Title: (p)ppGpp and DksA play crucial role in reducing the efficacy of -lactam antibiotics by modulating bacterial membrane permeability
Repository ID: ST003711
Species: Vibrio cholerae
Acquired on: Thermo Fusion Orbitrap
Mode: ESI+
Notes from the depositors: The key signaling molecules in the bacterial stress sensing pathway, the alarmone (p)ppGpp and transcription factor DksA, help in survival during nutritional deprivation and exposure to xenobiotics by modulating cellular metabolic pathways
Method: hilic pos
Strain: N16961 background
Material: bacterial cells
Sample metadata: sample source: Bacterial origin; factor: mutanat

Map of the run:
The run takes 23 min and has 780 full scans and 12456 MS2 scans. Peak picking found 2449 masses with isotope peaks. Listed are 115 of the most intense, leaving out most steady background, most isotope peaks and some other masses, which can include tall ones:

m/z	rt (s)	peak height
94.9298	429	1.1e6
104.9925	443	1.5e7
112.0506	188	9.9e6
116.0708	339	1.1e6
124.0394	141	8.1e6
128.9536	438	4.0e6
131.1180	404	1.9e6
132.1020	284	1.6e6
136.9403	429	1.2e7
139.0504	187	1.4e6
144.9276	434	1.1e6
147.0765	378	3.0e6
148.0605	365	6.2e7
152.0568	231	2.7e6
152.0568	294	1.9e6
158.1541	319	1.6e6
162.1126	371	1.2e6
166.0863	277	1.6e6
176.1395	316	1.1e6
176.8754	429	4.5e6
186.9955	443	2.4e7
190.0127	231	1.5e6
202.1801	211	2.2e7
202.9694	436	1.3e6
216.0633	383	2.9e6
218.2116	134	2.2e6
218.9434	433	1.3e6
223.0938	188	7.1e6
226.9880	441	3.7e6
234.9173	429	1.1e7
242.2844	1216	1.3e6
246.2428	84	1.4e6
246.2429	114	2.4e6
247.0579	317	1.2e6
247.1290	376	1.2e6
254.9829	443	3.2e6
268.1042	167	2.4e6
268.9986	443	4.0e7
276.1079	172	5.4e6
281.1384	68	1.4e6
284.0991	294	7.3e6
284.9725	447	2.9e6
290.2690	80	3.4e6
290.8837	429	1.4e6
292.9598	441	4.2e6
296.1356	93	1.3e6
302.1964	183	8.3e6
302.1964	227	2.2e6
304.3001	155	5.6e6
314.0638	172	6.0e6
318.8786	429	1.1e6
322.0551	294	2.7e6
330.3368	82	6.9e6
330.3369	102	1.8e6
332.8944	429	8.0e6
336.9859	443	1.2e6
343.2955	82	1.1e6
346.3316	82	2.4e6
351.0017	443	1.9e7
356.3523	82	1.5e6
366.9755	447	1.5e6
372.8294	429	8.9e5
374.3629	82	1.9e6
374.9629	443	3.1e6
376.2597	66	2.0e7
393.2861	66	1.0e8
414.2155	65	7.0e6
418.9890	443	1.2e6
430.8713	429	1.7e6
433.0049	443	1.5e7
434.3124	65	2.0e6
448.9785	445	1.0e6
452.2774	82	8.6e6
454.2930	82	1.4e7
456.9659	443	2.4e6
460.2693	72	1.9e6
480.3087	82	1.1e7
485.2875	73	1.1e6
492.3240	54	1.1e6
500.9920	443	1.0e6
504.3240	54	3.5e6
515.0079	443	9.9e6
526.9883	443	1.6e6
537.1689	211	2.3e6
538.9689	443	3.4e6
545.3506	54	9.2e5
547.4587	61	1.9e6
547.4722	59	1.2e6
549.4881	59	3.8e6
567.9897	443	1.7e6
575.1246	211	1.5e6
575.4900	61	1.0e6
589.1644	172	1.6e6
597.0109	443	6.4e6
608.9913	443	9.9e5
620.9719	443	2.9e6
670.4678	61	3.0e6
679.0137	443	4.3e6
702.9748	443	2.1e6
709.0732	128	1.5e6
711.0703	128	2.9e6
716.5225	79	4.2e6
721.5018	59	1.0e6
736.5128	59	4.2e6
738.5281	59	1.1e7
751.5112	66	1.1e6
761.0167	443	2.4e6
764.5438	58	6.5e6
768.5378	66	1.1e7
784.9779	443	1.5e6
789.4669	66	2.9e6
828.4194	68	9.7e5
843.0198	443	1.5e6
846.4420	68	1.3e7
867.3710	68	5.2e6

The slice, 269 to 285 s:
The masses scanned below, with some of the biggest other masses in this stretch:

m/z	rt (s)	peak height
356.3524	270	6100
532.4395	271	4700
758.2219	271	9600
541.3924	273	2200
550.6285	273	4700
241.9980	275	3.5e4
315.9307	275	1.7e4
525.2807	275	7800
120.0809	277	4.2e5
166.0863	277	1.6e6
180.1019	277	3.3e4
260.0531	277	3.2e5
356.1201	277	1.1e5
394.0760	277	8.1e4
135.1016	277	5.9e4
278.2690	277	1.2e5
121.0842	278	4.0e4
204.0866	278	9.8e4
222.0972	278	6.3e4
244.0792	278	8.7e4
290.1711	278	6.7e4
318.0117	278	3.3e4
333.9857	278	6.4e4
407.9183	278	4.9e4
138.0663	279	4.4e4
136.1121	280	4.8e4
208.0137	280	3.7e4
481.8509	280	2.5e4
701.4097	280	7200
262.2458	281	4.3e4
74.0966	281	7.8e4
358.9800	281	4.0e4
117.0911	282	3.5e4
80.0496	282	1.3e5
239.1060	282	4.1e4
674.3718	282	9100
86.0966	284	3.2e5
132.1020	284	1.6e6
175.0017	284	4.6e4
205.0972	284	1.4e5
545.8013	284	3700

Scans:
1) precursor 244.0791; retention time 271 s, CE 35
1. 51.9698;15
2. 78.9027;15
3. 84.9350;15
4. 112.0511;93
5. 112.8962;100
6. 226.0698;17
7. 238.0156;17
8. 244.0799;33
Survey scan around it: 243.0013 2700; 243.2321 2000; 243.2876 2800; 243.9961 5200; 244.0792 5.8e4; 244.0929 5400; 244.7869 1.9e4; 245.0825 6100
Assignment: The ion is C8H15NNaO6+. Another ion of the same compound would help confirm this. Much of the strong signal is not assigned to this ion.

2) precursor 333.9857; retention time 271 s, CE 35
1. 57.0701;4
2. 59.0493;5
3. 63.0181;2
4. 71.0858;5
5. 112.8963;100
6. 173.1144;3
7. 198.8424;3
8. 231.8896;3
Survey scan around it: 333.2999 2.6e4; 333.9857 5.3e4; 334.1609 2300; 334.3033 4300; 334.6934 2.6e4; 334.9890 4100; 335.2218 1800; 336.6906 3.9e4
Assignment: Reads as inorganic or metal-containing ion. This scan alone may not settle the call. The spectrum may be mixed.

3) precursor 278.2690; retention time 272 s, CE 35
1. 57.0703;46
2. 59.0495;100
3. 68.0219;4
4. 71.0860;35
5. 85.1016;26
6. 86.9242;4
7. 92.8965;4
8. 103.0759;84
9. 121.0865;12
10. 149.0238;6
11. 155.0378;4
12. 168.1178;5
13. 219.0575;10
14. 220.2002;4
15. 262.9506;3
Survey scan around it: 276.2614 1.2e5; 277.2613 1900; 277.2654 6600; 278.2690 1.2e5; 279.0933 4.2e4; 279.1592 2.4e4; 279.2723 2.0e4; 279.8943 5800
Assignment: Tentatively 1-[2-(2-methoxyethoxy)ethoxy]decane, CCCCCCCCCCOCCOCCOC or a related isomer (C15H32O3, [M+NH4]+). Class: Organooxygen compounds.
Peaks:
121.0865 C5H13O3+ (C10H23N lost)
103.0759 C5H11O2+
85.1016 C6H13+
71.0860 C5H11+
59.0495 C3H7O+
57.0703 C4H9+

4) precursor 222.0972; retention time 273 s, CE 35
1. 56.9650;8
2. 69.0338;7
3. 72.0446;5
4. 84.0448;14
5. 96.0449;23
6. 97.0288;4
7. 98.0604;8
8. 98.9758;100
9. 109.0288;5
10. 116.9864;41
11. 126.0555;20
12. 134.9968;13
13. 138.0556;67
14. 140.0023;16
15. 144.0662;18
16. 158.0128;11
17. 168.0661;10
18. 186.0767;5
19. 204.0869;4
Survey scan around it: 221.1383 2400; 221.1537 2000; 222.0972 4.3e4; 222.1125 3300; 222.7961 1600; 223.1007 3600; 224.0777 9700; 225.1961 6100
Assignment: Comes out with scan 1, and the two masses fit one molecule, C8H15NO6, as [M+Na]+ there and [M+H]+ here. So this ion is probably C8H16NO6+.

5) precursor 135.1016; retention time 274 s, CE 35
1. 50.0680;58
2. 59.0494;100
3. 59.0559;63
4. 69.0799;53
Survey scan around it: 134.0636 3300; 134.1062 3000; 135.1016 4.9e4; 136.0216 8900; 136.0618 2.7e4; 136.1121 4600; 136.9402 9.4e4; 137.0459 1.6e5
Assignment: Likely formula C6H14O3 ([M+H]+, ion C6H15O3+). Much of the strong signal is not assigned to this ion.

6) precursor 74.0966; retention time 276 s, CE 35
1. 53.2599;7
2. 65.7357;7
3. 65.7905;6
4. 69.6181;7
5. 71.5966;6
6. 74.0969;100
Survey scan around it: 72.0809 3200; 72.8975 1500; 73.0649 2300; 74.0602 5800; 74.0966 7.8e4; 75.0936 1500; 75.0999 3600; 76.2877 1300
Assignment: Ion formula probably C4H12N+. This scan alone may not settle the call.

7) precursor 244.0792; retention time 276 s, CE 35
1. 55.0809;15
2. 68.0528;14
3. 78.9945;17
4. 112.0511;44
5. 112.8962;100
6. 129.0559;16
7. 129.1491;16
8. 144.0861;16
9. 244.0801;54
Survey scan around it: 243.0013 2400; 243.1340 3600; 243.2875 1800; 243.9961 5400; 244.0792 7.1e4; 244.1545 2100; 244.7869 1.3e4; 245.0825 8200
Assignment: The ion is C8H15NNaO6+. Another ion of the same compound would help confirm this. Much of the strong signal is not assigned to this ion.

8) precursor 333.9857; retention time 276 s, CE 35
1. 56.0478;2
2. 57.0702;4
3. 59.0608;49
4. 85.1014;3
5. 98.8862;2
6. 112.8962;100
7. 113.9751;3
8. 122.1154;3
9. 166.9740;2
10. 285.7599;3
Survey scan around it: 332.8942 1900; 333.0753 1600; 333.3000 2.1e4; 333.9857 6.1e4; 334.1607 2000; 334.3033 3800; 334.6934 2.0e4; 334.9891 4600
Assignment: Reads as inorganic or metal-containing ion. This scan alone may not settle the call.

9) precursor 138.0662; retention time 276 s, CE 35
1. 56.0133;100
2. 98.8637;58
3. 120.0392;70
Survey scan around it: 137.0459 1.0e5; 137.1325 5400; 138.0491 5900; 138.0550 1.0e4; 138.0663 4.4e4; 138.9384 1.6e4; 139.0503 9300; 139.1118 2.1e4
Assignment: The ion is C6H8N3O+.

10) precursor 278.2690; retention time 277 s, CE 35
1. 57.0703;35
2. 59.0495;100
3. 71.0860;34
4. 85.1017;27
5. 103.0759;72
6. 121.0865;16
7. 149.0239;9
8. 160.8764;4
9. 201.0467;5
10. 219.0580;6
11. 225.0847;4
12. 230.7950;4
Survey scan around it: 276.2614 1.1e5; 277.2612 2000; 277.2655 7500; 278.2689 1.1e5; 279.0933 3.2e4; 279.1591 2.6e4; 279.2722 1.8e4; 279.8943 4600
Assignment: Tentatively 1-[2-(2-methoxyethoxy)ethoxy]decane, CCCCCCCCCCOCCOCCOC or a related isomer (C15H32O3, [M+NH4]+). Class: Organooxygen compounds.
Peaks:
121.0865 C5H13O3+ (C10H23N lost)
103.0759 C5H11O2+
85.1017 C6H13+
71.0860 C5H11+
59.0495 C3H7O+
57.0703 C4H9+

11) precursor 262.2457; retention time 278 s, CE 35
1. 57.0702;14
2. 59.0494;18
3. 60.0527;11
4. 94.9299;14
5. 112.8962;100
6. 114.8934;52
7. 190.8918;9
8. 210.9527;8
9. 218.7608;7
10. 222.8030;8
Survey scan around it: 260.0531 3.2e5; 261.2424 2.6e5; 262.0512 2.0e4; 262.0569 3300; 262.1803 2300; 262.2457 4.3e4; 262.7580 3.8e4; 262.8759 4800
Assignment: The ion is C15H33O3+. The selected precursor is its M+1 isotope peak. The spectrum may be mixed.

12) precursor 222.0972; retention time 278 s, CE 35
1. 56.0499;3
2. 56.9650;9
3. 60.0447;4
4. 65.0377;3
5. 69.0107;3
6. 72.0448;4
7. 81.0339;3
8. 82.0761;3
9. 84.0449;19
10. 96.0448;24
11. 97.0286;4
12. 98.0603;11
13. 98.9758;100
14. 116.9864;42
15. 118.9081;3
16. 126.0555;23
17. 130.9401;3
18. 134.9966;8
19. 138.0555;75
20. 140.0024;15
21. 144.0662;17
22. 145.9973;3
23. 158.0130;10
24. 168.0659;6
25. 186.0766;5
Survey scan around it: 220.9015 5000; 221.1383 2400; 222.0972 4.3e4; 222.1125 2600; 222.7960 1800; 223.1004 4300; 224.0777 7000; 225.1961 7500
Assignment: Appears at about the same time as scan 1, and together they fit one molecule, C8H15NO6, as [M+Na]+ there and [M+H]+ here. The ion is then C8H16NO6+.
Peaks:
186.0766 C8H12NO4+ (2 H2O lost)
168.0659 C8H10NO3+ (3 H2O lost)
144.0662 C6H10NO3+ (C2H6O3 lost)
138.0555 C7H8NO2+
126.0555 C6H8NO2+
98.0603 C5H8NO+ (C3H8O5 lost)
96.0448 C5H6NO+
84.0449 C4H6NO+ (C4H10O5 lost)
60.0447 C2H6NO+ (C6H10O5 lost)

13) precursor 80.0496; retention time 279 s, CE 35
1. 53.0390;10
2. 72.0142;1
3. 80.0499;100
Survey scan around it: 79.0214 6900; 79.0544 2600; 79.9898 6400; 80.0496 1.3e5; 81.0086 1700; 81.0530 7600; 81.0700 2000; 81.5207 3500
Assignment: The ion is C5H6N+. This scan alone may not settle the call.
Peaks:
80.0499 C5H6N+ precursor
53.0390 C4H5+ (HCN lost)

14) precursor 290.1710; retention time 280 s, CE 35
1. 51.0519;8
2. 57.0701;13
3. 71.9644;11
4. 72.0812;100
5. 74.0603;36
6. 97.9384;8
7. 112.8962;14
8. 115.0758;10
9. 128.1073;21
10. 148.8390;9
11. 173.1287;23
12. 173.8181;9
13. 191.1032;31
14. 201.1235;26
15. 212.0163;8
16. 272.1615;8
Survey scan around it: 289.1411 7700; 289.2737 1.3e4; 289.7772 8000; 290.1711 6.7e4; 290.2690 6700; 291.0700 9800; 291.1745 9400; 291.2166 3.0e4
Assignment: Tentatively Val-Thr-Ala, CC(NC(=O)C(NC(=O)C(N)C(C)C)C(C)O)C(=O)O or a related isomer (C12H23N3O5, [M+H]+).
Peaks:
272.1615 C12H22N3O4+ (H2O lost)
201.1235 C9H17N2O3+ (C3H7NO2 lost)
191.1032 C7H15N2O4+ (C5H9NO lost)
173.1287 C8H17N2O2+ (C4H7NO3 lost)
128.1073 C7H14NO+ (C5H10N2O4 lost)
115.0758 C6H11O2+ (C6H13N3O3 lost)
74.0603 C3H8NO+
72.0812 C4H10N+
57.0701 C4H9+
Possible structures for C12H23N3O5 [M+H]+ (probability):
Val-Thr-Ala, CC(NC(=O)C(NC(=O)C(N)C(C)C)C(C)O)C(=O)O, p=0.26
something else, p=0.74

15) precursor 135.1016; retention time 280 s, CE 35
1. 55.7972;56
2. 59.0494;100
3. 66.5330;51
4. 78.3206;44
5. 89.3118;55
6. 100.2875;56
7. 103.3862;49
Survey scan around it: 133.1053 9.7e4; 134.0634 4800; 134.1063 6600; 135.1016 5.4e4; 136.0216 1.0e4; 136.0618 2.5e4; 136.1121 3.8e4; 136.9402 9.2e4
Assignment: The ion is C6H15O3+. This scan alone may not settle the call. Much of the strong signal is not assigned to this ion.

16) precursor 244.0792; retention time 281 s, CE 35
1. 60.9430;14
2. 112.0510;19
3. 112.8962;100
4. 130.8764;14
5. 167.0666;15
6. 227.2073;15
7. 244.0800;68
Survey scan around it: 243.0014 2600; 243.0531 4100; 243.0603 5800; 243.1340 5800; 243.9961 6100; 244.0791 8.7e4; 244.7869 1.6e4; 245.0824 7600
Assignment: The ion is C8H15NNaO6+. Another ion of the same compound would help confirm this. Much of the strong signal is not assigned to this ion.

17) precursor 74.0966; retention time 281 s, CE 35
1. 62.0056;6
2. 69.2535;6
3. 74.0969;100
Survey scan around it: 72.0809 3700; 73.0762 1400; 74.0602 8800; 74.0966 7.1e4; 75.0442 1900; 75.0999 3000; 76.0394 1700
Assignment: Ion formula probably C4H12N+. This scan alone may not settle the call.

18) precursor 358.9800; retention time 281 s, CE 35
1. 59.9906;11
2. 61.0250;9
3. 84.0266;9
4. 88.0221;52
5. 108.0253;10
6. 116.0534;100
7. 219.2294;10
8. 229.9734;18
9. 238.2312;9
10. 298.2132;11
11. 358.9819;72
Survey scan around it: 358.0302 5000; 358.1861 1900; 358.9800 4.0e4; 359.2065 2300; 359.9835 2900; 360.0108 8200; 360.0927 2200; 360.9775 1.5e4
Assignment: Reads as aluminium adduct ion (AlC15H8O7S+).

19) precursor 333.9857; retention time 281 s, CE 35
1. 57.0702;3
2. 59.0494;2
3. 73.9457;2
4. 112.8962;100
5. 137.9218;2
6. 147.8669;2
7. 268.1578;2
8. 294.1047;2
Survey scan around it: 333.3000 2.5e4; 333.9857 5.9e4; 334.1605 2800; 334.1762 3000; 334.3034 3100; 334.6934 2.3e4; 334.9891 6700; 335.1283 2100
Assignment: Reads as inorganic or metal-containing ion. This scan alone may not settle the call.

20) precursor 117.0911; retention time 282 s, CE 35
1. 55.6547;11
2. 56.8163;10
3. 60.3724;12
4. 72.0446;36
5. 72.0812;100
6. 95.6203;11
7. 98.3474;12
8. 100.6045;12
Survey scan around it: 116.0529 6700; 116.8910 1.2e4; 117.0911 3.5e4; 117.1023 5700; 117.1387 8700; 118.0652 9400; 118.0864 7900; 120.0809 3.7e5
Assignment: Ion formula probably C6H13O2+. May be an in-source fragment. Much of the strong signal is not assigned to this ion.

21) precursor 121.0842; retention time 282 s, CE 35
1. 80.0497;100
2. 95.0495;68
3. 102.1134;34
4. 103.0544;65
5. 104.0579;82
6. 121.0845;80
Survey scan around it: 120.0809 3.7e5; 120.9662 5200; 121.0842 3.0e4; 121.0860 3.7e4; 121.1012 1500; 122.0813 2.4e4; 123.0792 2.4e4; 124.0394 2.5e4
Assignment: The ion is C8H10N+. The selected precursor is its M+1 isotope peak.

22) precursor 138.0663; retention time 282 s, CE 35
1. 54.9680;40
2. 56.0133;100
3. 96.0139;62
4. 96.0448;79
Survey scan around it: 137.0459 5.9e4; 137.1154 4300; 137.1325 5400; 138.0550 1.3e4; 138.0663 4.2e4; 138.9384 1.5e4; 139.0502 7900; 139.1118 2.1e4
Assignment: Likely formula C6H7N3O ([M+H]+, ion C6H8N3O+).
Peaks:
96.0448 C5H6NO+ (CH2N2 lost)
56.0133 C2H2NO+ (C4H6N2 lost)
Possible structures for C6H7N3O [M+H]+ (probability):
6-aminonicotinamide, NC(=O)c1ccc(N)nc1, p=0.34
picolinohydrazide, NNC(=O)c1ccccn1, p=0.04
something else, p=0.62

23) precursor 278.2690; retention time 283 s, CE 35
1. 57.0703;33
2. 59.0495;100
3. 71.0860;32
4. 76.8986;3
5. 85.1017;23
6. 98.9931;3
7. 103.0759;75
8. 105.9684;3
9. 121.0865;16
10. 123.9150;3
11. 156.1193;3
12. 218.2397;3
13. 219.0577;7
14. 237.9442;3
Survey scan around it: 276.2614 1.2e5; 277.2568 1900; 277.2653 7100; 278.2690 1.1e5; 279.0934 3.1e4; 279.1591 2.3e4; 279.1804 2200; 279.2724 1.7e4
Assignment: Tentatively 1-[2-(2-methoxyethoxy)ethoxy]decane, CCCCCCCCCCOCCOCCOC or a related isomer (C15H32O3, [M+NH4]+).
Peaks:
121.0865 C5H13O3+ (C10H23N lost)
103.0759 C5H11O2+
85.1017 C6H13+
71.0860 C5H11+
59.0495 C3H7O+
57.0703 C4H9+

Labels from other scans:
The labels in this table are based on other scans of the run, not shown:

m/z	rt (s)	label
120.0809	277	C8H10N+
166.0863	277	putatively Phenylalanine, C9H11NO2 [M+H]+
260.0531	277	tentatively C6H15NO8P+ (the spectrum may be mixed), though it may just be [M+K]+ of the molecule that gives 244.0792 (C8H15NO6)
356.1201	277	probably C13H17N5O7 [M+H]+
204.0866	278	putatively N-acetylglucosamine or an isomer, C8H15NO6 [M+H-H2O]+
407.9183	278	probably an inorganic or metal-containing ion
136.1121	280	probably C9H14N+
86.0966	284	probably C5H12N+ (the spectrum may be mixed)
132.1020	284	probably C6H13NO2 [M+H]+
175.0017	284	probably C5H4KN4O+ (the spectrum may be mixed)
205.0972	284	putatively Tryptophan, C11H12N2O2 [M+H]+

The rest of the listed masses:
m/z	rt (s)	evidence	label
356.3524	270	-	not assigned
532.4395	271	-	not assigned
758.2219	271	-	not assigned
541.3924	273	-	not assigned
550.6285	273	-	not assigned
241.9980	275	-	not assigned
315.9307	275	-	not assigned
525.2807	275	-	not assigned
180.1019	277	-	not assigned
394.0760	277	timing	probably [M+K]+ of the molecule that gives 356.1201 (C13H17N5O7)
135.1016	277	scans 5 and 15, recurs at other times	probably C6H14O3 [M+H]+ (the spectrum may be mixed) (perhaps background, or a peak's tail)
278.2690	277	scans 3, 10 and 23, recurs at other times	tentatively 1-[2-(2-methoxyethoxy)ethoxy]decane or an isomer, C15H32O3 [M+NH4]+, usually a lab contaminant (perhaps background, or a peak's tail)
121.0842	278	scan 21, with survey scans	probably an isotope peak of 120.0809
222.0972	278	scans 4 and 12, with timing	probably [M+H]+ of the molecule that gives 204.0866 (putatively N-acetylglucosamine or an isomer)
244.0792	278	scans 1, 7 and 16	probably C8H15NNaO6+ (the spectrum may be mixed)
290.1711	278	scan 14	tentatively Val-Thr-Ala or an isomer, C12H23N3O5 [M+H]+
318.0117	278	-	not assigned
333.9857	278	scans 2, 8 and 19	probably an inorganic or metal-containing ion
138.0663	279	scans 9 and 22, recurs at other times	probably C6H7N3O [M+H]+ (perhaps background, or a peak's tail)
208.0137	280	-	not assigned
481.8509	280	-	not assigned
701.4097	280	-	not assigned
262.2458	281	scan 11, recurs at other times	perhaps an isotope peak of C15H33O3+ (perhaps background, or a peak's tail)
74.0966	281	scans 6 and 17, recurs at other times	tentatively C4H12N+ (perhaps background, or a peak's tail)
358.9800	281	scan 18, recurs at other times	probably an aluminium adduct ion (perhaps background, or a peak's tail)
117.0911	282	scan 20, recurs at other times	tentatively C6H13O2+ (the spectrum may be mixed) (perhaps background, or a peak's tail)
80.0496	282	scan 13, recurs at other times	probably C5H6N+ (perhaps background, or a peak's tail)
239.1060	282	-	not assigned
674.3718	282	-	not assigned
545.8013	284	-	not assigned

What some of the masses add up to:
- At 277 s, 2 masses probably come from one molecule, C13H17N5O7: 356.1201 [M+H]+ and 394.0760 [M+K]+.
- At 278 s, 2 masses probably come from one molecule, putatively N-acetylglucosamine or an isomer (C8H15NO6): 204.0866 [M+H-H2O]+ and 222.0972 [M+H]+.